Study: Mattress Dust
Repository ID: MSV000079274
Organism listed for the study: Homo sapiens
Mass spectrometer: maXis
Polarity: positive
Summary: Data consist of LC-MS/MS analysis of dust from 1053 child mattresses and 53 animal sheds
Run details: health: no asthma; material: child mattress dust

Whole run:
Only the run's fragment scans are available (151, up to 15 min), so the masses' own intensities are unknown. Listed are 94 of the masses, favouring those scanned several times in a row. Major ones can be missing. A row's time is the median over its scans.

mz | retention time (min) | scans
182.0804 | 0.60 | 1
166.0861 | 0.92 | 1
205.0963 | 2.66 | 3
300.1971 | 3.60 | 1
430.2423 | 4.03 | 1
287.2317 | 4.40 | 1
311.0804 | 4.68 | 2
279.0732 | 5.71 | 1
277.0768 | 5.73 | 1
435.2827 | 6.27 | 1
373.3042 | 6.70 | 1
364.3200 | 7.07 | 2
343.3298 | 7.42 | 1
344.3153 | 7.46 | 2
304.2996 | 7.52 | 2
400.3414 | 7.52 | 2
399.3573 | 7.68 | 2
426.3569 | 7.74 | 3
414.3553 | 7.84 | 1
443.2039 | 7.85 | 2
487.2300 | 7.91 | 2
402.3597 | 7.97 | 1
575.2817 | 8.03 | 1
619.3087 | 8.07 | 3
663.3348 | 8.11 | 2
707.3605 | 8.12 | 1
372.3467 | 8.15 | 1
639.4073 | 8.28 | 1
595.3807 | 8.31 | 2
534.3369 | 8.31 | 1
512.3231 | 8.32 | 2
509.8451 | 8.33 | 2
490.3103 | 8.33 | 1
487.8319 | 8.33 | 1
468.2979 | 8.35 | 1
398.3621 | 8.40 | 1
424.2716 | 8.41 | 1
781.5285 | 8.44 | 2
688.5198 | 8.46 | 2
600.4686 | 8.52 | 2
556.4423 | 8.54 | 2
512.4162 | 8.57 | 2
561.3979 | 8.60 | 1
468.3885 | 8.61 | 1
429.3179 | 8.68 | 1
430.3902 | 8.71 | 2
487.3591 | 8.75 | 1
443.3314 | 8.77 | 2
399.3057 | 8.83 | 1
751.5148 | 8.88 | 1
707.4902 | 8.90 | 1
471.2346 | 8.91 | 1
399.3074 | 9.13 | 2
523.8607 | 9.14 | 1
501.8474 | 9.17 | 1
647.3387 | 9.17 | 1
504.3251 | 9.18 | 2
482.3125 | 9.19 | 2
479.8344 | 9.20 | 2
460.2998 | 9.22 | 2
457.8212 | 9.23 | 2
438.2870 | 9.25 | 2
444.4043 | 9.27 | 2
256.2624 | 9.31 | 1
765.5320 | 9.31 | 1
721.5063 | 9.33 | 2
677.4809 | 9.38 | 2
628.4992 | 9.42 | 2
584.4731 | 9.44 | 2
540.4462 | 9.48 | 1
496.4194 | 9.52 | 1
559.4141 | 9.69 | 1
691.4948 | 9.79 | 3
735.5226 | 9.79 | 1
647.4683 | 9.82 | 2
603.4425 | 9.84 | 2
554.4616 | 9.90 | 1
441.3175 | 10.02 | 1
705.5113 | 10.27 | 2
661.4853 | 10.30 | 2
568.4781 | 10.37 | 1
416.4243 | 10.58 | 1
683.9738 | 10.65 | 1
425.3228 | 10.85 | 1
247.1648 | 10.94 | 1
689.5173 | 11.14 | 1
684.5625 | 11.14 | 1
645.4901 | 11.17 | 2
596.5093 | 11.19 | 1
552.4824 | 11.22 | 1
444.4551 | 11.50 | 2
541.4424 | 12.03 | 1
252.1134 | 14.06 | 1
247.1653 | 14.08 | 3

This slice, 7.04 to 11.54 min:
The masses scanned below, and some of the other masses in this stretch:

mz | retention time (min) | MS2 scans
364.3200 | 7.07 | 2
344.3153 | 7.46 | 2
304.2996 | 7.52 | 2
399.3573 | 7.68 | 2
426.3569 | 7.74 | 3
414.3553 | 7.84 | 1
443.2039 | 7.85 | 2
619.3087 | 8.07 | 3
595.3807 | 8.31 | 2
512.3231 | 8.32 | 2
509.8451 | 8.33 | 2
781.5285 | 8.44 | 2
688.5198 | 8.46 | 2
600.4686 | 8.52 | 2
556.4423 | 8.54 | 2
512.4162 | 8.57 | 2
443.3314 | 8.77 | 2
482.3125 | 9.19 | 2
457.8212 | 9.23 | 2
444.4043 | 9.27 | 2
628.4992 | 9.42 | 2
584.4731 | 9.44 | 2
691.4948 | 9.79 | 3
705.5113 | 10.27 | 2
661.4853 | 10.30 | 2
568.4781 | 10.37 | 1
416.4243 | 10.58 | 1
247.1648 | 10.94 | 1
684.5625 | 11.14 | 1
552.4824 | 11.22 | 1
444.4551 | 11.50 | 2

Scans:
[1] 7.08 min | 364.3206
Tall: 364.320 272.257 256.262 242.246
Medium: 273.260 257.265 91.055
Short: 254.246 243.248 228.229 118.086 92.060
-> Fragments: 272.257 C16H34NO2+, 256.262 C16H34NO+, 242.246 C15H32NO+. [M]+ of C23H42NO2; probably benzoxonium chloride, CCCCCCCCCCCC[N+](CCO)(CCO)Cc1ccccc1 or a near isomer. Likely class: Benzene and substituted derivatives.

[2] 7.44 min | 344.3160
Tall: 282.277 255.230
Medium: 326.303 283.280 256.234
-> Fragment formulas: 282.277 C18H36NO+, 255.230 C16H31O2+. Best ion formula, uncertain: C20H42NO3+.

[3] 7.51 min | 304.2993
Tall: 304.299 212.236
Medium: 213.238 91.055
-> Peaks explained: 212.236 C14H30N+, 91.055 C7H7+. Benzododecinium, CCCCCCCCCCCC[N+](C)(C)Cc1ccccc1 or a close isomer (C21H38N, [M]+). Likely class: Benzene and substituted derivatives.

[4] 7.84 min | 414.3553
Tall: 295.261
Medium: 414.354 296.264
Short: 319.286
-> Composition C24H48NO4+; not identified further.

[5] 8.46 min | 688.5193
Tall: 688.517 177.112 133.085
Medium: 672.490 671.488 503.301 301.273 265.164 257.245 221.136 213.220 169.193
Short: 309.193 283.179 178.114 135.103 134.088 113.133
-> Ion C34H74NO12+, likely [M+NH4]+ of C34H70O12; structure open. Likely class: Organooxygen compounds.
Possible structures for C34H70O12 [M+NH4]+ (probability): CCCCCCCCCCCCOCCOCCOCCOCCOCCOCCOCCOCCOCCOCCOCCO, p=0.48; something else, p=0.52

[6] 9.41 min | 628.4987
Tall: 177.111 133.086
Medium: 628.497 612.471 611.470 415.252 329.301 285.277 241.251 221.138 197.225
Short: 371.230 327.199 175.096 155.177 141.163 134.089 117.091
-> Fragments: 177.111 C8H17O4+, 133.086 C6H13O3+. Ion C32H70NO10+, likely [M+NH4]+ of C32H66O10; structure open. Likely class: Organooxygen compounds.
Possible structures for C32H66O10 [M+NH4]+ (probability): CCCCCCCCCCCCCCOCCOCCOCCOCCOCCOCCOCCOCCOCCO, p=0.49; something else, p=0.51

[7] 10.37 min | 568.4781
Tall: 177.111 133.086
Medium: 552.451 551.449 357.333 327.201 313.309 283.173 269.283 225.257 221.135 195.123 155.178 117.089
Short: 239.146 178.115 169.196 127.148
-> Ion C30H66NO8+, likely [M+NH4]+ of C30H62O8; structure open. Likely class: Organooxygen compounds.
Possible structures for C30H62O8 [M+NH4]+ (probability): CCCCCCCCCCCCCCCCOCCOCCOCCOCCOCCOCCOCCO, p=0.48; something else, p=0.52

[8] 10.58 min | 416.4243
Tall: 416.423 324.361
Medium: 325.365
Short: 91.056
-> Ion C29H54N+, likely [M]+ of C29H54N; structure open. Likely class: Benzene and substituted derivatives.
Possible structures (probability): benzyl-icosyl-dimethylazanium, CCCCCCCCCCCCCCCCCCCC[N+](C)(C)Cc1ccccc1 as [M]+, p=0.27; benzyl-dimethyl-(2-methylnonadecyl)azanium, CCCCCCCCCCCCCCCCCC(C)C[N+](C)(C)Cc1ccccc1 as [M]+, p=0.13; benzyl-icosan-3-yl-dimethylazanium, CCCCCCCCCCCCCCCCCC(CC)[N+](C)(C)Cc1ccccc1 as [M]+, p=0.10; N-benzyl-20-methylhenicosan-1-amine, CC(C)CCCCCCCCCCCCCCCCCCCNCc1ccccc1 as [M+H]+, p=0.10; benzyl-methyl-octadecyl-propylazanium, CCCCCCCCCCCCCCCCCC[N+](C)(CCC)Cc1ccccc1 as [M]+, p=0.09; something else, p=0.31

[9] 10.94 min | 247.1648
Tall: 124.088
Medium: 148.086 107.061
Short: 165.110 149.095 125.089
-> Fragment formulas: 148.086 C8H10N3+, 124.088 C6H10N3+, 107.061 C6H7N2+. Best ion formula, uncertain: C12H19N6+.

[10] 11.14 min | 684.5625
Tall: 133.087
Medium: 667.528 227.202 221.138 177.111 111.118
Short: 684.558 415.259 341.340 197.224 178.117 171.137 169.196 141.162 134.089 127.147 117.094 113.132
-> Ion C36H78NO10+, likely [M+NH4]+ of C36H74O10; structure open. Likely class: Organooxygen compounds.
Possible structures for C36H74O10 [M+NH4]+ (probability): CCCCCCCCCCCCCCCCCCOCCOCCOCCOCCOCCOCCOCCOCCOCCO, p=0.50; something else, p=0.50

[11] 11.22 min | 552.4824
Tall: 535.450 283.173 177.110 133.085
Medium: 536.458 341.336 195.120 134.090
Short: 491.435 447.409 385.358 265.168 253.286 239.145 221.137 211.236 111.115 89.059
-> Composition C30H66NO7+; not identified further. Likely class: Organooxygen compounds.

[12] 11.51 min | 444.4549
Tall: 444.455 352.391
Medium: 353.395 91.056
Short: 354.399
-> Fragments: 352.391 C24H50N+, 91.056 C7H7+. Ion C31H58N+, likely [M]+ of C31H58N; structure open. Likely class: Benzene and substituted derivatives.
Possible structures for C31H58N [M]+ (probability): benzyl-docosyl-dimethylazanium, CCCCCCCCCCCCCCCCCCCCCC[N+](C)(C)Cc1ccccc1, p=0.49; something else, p=0.51

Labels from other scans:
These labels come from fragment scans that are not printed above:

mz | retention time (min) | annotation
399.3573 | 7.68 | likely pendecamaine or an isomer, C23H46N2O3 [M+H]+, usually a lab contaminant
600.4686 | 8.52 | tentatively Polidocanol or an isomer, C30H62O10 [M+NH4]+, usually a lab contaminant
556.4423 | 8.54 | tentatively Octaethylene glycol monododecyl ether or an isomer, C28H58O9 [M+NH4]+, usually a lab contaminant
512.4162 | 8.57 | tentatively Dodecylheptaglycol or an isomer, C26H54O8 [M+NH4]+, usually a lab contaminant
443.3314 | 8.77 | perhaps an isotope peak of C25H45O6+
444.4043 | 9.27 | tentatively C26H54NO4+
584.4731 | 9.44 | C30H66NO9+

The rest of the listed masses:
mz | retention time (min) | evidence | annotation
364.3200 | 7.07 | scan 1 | likely benzoxonium chloride or an isomer, C23H42NO2 [M]+, usually a lab contaminant
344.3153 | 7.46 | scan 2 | tentatively C20H42NO3+
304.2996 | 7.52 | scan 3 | Benzododecinium or an isomer, C21H38N [M]+, usually a lab contaminant
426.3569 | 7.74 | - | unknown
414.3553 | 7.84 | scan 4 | C24H48NO4+
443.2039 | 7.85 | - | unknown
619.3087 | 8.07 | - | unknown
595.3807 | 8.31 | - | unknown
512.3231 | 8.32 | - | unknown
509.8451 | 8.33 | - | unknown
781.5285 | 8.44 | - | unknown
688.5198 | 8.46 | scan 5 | probably C34H70O12 [M+NH4]+
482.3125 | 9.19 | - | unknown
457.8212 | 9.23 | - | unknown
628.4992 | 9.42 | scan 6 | probably C32H66O10 [M+NH4]+
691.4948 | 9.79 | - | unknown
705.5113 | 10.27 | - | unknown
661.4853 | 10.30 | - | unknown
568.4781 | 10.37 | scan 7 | probably C30H62O8 [M+NH4]+
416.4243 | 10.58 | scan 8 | probably C29H54N [M]+
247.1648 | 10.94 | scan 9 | tentatively C12H19N6+
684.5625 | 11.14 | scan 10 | probably C36H74O10 [M+NH4]+
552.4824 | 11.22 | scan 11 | C30H66NO7+
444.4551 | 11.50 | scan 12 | probably C31H58N [M]+